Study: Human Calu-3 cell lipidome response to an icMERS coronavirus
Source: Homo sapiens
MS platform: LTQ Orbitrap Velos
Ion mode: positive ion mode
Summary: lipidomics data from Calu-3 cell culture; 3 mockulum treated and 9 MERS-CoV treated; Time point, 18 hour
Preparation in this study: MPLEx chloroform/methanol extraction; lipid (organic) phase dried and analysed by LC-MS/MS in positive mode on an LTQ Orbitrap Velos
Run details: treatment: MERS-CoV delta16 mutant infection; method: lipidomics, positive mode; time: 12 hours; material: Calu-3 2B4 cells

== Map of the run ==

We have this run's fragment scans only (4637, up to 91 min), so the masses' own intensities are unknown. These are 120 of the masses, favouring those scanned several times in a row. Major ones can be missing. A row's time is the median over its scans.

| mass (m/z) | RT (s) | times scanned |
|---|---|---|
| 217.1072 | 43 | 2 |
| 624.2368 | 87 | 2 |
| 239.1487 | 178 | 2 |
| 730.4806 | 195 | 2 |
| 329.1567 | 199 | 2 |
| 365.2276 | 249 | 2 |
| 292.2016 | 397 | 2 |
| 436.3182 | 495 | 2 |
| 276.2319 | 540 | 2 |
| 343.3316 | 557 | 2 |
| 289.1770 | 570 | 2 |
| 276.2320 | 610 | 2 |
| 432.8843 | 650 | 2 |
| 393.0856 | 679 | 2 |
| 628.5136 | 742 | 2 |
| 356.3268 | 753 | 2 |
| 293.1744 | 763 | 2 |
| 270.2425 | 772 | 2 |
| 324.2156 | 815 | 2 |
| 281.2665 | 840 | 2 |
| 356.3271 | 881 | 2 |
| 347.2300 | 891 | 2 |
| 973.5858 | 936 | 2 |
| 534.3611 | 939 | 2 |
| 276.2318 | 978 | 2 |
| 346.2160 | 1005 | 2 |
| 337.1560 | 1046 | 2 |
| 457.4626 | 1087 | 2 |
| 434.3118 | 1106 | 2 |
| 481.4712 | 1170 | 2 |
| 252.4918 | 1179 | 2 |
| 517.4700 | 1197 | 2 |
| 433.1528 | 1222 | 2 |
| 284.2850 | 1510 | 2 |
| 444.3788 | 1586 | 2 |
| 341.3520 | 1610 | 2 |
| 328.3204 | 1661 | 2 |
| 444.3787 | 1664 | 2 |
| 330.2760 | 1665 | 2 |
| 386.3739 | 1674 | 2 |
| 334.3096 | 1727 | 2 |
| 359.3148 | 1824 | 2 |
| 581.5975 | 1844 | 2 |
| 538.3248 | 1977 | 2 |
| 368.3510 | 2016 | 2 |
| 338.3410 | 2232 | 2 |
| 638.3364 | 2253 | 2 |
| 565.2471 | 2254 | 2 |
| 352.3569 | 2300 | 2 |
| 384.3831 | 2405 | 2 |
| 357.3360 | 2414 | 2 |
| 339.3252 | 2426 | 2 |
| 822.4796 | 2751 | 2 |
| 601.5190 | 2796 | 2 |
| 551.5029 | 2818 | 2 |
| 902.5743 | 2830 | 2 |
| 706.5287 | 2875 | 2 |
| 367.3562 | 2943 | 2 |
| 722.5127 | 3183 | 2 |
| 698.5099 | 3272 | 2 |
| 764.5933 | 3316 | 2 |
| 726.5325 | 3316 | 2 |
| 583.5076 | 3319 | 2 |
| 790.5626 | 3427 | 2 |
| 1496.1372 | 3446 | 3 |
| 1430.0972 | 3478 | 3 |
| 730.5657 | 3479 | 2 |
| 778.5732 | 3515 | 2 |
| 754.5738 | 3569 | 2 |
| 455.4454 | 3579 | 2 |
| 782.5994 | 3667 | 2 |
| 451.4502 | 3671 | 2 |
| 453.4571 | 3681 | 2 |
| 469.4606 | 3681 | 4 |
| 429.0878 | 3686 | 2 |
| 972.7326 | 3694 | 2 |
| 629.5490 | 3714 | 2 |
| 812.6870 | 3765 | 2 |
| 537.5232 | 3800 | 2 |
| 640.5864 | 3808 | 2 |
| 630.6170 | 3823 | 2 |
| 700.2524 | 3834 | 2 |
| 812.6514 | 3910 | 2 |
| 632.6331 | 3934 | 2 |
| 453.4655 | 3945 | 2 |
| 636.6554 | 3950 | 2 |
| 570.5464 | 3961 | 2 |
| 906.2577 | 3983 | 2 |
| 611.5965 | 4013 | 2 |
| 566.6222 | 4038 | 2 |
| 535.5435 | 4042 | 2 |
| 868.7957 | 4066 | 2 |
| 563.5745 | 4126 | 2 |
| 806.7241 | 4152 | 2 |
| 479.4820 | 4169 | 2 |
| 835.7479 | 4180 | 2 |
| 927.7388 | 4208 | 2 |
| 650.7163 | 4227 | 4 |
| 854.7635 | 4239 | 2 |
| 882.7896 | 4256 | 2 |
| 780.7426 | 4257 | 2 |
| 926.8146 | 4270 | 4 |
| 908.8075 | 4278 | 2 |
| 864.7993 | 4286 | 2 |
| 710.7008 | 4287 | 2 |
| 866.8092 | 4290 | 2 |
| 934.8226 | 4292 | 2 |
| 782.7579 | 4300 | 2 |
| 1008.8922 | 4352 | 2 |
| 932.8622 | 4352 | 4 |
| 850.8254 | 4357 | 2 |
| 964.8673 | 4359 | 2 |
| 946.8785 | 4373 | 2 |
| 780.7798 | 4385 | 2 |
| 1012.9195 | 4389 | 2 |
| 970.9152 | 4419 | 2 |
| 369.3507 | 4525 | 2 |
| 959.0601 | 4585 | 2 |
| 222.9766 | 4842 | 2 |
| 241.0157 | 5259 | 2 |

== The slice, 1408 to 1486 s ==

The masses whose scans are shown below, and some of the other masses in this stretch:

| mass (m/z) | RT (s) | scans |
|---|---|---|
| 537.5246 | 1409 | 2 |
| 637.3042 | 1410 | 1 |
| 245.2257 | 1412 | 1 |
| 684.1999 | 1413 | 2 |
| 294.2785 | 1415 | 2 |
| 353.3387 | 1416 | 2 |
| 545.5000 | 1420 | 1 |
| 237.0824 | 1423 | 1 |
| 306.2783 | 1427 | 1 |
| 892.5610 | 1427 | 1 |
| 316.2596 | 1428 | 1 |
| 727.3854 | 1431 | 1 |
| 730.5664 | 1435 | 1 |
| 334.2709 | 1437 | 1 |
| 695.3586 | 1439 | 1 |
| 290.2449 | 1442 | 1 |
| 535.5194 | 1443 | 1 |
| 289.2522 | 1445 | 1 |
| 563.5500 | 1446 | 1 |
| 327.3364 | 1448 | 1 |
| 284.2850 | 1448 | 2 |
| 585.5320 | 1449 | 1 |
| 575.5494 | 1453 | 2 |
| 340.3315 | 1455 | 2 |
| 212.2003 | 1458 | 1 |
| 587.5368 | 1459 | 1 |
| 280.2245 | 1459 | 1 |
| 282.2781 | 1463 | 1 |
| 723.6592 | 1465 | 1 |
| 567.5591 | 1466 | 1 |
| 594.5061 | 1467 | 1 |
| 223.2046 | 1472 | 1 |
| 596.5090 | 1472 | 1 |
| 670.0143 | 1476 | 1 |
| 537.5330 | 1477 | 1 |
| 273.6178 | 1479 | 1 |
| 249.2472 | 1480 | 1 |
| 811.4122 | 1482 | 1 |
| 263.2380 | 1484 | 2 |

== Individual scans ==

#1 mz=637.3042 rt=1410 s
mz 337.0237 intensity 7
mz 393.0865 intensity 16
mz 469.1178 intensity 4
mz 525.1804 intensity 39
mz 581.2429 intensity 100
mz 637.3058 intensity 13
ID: Mass differences fit C4H8 to 581.2429. Tentative formulas, best first: C27H50NaO15+ 0.48; C29H49O15+ 0.23. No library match.

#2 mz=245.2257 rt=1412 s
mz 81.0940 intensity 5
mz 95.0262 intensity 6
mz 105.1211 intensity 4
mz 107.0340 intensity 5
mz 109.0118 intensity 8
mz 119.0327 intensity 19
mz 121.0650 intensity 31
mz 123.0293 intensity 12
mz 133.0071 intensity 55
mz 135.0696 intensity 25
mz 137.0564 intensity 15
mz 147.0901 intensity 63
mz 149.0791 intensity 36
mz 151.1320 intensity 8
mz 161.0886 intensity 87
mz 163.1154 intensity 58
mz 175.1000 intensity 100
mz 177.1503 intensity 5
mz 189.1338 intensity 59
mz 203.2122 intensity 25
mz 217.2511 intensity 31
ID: Tentative composition C18H29+. A better scan would help confirm this. Much of the strong signal is not assigned to this ion.

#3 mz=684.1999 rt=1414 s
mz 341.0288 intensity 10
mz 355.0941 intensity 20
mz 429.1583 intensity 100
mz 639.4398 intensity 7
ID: Likely siloxane background ion. A better scan would help confirm this. Confidence 0.93.

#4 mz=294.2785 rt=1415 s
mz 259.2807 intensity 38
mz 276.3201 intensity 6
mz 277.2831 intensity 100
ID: The ion is C19H36NO+. A better scan would help confirm this. Much of the strong signal is not assigned to this ion.

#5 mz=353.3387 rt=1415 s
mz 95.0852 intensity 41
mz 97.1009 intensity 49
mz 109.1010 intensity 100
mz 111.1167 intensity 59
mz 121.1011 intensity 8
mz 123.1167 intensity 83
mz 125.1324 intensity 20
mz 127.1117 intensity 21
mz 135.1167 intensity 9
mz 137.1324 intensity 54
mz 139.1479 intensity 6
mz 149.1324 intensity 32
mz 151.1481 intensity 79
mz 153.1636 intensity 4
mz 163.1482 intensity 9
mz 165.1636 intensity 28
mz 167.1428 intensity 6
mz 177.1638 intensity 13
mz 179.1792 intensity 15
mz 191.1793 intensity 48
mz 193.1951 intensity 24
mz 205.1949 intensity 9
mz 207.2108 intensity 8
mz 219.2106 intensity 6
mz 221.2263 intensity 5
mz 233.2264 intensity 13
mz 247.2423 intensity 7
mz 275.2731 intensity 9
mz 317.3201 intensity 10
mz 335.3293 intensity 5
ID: By mass alone: 151.1481 C11H19+, 149.1324 C11H17+, 139.1479 C10H19+, 137.1324 C10H17+, 135.1167 C10H15+, 127.1117 C8H15O+, 125.1324 C9H17+, 123.1167 C9H15+, 121.1011 C9H13+, 111.1167 C8H15+, 109.1010 C8H13+, 97.1009 C7H13+, 95.0852 C7H11+. No formula scored well. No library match.

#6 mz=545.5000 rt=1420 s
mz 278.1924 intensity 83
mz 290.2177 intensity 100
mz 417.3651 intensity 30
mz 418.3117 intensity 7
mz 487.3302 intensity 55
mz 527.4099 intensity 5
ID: Tentative composition C33H66N2NaO2+. This ion alone may not settle the call. Much of the strong signal is not assigned to this ion.

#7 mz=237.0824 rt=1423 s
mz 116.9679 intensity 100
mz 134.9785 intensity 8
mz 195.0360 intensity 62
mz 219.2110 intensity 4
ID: Likely inorganic or metal-containing ion. Confidence 0.93.

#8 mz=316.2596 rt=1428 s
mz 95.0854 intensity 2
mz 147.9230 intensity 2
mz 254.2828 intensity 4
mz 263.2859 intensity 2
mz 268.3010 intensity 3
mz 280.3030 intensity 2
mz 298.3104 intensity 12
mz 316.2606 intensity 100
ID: Tentative composition C19H35NNaO+. This ion alone may not settle the call.

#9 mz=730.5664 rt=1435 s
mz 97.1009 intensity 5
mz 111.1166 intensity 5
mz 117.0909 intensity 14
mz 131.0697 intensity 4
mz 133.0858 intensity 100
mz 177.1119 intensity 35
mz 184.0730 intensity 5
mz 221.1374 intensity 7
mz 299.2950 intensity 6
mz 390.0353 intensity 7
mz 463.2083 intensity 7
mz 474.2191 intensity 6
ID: Tentatively CCCCCCCCCCCCCCCOCCOCCOCCOCCOCCOCCOCCOCCOCCOCCOCCO or a related isomer (C37H76O12, [M+NH4]+). Confidence 0.53. Likely class: Organooxygen compounds.
Peaks: m/z 97.1009 C7H13+; m/z 111.1166 C8H15+; m/z 117.0909 C6H13O2+; m/z 131.0697 C6H11O3+; m/z 133.0858 C6H13O3+; m/z 177.1119 C8H17O4+; m/z 221.1374 C10H21O5+; m/z 299.2950 C19H39O2+

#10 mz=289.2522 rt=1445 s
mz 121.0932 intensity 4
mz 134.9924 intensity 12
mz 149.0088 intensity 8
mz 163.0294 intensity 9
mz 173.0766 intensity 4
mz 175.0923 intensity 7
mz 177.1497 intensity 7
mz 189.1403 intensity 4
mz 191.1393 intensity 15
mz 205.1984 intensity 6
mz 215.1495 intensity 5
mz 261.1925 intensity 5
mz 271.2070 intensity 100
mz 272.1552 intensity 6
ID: The ion is C20H33O+. A better scan would help confirm this. Much of the strong signal is not assigned to this ion.

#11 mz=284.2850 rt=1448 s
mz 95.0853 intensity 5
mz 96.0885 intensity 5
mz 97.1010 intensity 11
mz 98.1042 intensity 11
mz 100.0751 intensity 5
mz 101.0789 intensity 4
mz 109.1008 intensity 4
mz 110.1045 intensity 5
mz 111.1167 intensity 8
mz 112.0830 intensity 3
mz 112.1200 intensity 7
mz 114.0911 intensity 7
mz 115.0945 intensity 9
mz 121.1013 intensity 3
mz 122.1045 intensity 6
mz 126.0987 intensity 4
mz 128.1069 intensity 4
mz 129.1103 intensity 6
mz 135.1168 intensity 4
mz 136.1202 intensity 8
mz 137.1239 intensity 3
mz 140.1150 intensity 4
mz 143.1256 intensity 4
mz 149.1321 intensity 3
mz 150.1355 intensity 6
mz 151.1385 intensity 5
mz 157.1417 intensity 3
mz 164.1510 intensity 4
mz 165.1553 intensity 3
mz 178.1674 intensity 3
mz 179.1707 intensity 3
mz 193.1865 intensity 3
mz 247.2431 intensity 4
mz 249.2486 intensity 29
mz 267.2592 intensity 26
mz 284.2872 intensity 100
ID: Mass differences fit NH3 to 267.2592, H2O + NH3 to 249.2486. No formula scored well. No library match.

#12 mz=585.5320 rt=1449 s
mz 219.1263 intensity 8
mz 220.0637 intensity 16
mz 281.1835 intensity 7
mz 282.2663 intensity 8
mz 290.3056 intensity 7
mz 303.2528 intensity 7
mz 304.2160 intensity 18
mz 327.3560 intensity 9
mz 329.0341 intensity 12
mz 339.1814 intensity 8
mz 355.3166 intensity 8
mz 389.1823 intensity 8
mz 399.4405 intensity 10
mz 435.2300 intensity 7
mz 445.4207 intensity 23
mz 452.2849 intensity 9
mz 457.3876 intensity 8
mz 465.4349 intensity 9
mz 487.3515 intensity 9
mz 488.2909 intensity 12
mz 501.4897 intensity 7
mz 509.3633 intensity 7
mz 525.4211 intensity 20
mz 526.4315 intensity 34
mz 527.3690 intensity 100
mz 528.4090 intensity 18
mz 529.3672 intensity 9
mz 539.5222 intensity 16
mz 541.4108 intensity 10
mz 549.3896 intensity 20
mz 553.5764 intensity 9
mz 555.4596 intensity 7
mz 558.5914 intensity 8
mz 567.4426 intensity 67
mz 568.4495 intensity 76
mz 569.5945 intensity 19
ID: Tentative composition C36H70N2NaO2+. This ion alone may not settle the call. Much of the strong signal is not assigned to this ion.

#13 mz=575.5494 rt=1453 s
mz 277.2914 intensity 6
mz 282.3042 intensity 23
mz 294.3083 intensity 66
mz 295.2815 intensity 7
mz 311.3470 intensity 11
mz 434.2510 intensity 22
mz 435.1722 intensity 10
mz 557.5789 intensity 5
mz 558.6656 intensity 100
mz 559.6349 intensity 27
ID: The ion is C37H71N2O2+. A better scan would help confirm this. Much of the strong signal is not assigned to this ion.

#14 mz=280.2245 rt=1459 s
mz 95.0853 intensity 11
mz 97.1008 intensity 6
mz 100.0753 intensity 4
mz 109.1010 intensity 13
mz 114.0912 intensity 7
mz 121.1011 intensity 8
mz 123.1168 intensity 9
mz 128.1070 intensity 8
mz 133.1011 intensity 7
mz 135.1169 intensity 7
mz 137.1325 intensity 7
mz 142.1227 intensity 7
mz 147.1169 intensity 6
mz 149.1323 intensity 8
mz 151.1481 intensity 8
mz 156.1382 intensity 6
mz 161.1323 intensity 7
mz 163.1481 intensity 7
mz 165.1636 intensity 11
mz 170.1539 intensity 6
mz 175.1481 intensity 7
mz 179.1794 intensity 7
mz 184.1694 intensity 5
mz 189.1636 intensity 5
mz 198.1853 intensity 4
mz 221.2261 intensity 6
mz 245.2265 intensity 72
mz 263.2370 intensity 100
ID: By mass alone: 170.1539 C10H20NO+, 156.1382 C9H18NO+, 142.1227 C8H16NO+, 128.1070 C7H14NO+, 114.0912 C6H12NO+, 97.1008 C7H13+. No formula scored well. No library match.

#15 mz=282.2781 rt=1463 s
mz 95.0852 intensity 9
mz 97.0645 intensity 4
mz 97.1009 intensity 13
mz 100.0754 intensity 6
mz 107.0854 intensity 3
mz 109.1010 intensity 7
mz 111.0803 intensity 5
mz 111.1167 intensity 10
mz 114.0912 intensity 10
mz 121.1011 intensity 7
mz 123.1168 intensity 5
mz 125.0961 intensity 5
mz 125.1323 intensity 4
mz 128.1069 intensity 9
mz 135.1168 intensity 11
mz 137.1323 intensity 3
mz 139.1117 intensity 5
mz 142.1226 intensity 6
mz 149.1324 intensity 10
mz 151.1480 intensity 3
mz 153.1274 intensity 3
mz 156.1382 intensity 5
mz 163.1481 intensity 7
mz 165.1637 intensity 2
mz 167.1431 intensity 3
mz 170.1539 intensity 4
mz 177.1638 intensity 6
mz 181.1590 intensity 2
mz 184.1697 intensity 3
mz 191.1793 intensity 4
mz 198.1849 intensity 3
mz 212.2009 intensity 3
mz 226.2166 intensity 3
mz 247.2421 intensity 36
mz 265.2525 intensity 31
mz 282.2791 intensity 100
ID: Tentatively the lipid FA 18:1 amide (C18H35NO, [M+H]+). Confidence 0.61.
Peaks: m/z 95.0852 C7H11+; m/z 97.0645 C6H9O+; m/z 97.1009 C7H13+; m/z 100.0754 C5H10NO+; m/z 107.0854 C8H11+; m/z 109.1010 C8H13+; m/z 111.0803 C7H11O+; m/z 111.1167 C8H15+; m/z 114.0912 C6H12NO+; m/z 121.1011 C9H13+; m/z 123.1168 C9H15+; m/z 125.0961 C8H13O+; m/z 125.1323 C9H17+; m/z 128.1069 C7H14NO+; m/z 135.1168 C10H15+; m/z 137.1323 C10H17+; m/z 139.1117 C9H15O+; m/z 142.1226 C8H16NO+; m/z 149.1324 C11H17+; m/z 151.1480 C11H19+; m/z 153.1274 C10H17O+; m/z 156.1382 C9H18NO+; m/z 165.1637 C12H21+; m/z 167.1431 C11H19O+; m/z 170.1539 C10H20NO+; m/z 181.1590 C12H21O+; m/z 184.1697 C11H22NO+; m/z 198.1849 C12H24NO+; m/z 212.2009 C13H26NO+; m/z 226.2166 C14H28NO+; m/z 247.2421 C18H31+; m/z 265.2525 C18H33O+; m/z 282.2791 C18H36NO+ (precursor)

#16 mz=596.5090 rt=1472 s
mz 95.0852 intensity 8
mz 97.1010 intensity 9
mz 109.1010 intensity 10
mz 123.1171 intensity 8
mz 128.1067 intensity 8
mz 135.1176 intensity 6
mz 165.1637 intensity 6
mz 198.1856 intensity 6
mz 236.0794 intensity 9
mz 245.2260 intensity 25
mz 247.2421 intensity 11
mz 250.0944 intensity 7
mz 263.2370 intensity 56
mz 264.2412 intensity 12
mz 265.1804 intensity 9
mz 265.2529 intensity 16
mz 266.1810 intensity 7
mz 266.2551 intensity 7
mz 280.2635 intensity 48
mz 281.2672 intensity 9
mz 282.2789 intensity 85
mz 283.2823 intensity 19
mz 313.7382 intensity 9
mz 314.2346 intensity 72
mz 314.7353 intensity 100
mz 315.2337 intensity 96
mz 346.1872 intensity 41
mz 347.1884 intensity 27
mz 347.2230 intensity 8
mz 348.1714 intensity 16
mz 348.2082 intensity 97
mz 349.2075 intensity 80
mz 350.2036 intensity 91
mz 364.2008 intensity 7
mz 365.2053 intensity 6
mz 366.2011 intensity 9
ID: By mass alone: 165.1637 C12H21+, 128.1067 C7H14NO+, 123.1171 C9H15+, 109.1010 C8H13+, 97.1010 C7H13+, 95.0852 C7H11+. No formula scored well. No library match.

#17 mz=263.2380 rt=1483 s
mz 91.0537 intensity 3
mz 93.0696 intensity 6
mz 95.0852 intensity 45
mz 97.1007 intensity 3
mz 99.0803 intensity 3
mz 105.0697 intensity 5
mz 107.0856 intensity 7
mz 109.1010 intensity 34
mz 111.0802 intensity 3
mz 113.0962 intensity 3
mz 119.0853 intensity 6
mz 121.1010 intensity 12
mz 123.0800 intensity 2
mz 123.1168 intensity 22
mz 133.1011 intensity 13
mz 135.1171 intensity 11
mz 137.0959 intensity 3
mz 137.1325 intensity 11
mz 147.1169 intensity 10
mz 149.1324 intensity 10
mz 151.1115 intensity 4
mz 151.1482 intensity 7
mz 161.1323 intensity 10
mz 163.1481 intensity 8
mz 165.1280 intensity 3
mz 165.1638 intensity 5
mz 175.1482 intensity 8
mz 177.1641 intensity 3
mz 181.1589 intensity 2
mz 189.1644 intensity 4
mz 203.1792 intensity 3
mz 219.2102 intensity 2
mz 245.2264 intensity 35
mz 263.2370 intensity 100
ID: The ion is C18H31O+. Confidence 1.00. Likely class: Fatty Acyls.
Peaks: m/z 91.0537 C7H7+; m/z 93.0696 C7H9+; m/z 95.0852 C7H11+; m/z 97.1007 C7H13+; m/z 99.0803 C6H11O+; m/z 105.0697 C8H9+; m/z 107.0856 C8H11+; m/z 109.1010 C8H13+; m/z 111.0802 C7H11O+; m/z 113.0962 C7H13O+; m/z 119.0853 C9H11+; m/z 121.1010 C9H13+; m/z 123.0800 C8H11O+; m/z 123.1168 C9H15+; m/z 133.1011 C10H13+; m/z 135.1171 C10H15+; m/z 137.0959 C9H13O+; m/z 137.1325 C10H17+; m/z 147.1169 C11H15+; m/z 149.1324 C11H17+; m/z 151.1115 C10H15O+; m/z 151.1482 C11H19+; m/z 161.1323 C12H17+; m/z 163.1481 C12H19+; m/z 165.1280 C11H17O+; m/z 165.1638 C12H21+; m/z 175.1482 C13H19+; m/z 177.1641 C13H21+; m/z 181.1589 C12H21O+; m/z 189.1644 C14H21+; m/z 203.1792 C15H23+; m/z 219.2102 C16H27+; m/z 245.2264 C18H29+; m/z 263.2370 C18H31O+ (precursor)

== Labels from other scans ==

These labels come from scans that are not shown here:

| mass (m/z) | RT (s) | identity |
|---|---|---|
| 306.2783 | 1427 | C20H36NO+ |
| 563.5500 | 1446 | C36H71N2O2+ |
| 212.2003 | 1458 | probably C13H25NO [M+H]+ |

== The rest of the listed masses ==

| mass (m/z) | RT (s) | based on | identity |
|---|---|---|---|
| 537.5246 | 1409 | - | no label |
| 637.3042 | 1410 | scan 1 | no label |
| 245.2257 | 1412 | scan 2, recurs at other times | tentatively C18H29+ (the spectrum may be mixed) (perhaps background, or a peak's tail) |
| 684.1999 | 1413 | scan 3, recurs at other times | probably a siloxane background ion (perhaps background, or a peak's tail) |
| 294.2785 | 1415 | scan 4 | probably C19H36NO+ (the spectrum may be mixed) |
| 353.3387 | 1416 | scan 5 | no label |
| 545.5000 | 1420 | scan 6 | tentatively C33H66N2NaO2+ (the spectrum may be mixed) |
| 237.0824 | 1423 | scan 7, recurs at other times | probably an inorganic or metal-containing ion (perhaps background, or a peak's tail) |
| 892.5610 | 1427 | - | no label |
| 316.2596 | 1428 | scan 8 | tentatively C19H35NNaO+ |
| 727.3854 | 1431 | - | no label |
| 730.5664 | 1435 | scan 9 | tentatively CCCCCCCCCCCCCCCOCCOCCOCCOCCOCCOCCOCCOCCOCCOCCOCCO or an isomer, C37H76O12 [M+NH4]+, usually a lab contaminant |
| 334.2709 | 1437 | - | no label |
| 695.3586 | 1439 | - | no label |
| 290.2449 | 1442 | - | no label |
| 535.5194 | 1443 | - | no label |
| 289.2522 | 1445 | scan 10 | probably C20H33O+ (the spectrum may be mixed) |
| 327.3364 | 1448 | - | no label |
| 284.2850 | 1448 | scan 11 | no label |
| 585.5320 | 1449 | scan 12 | tentatively C36H70N2NaO2+ (the spectrum may be mixed) |
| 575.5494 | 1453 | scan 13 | probably C37H71N2O2+ (the spectrum may be mixed) |
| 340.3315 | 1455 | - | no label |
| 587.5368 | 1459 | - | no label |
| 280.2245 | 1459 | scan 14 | no label |
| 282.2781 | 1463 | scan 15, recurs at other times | tentatively FA 18:1 amide, C18H35NO [M+H]+, usually a lab contaminant (perhaps background, or a peak's tail) |
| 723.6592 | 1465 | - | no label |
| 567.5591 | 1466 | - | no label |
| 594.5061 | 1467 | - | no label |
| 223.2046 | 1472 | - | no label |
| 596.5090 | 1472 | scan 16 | no label |
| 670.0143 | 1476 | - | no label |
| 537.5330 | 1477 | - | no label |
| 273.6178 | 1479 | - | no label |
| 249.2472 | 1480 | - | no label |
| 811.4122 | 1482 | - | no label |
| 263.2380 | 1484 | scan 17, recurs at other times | C18H31O+ (perhaps background, or a peak's tail) |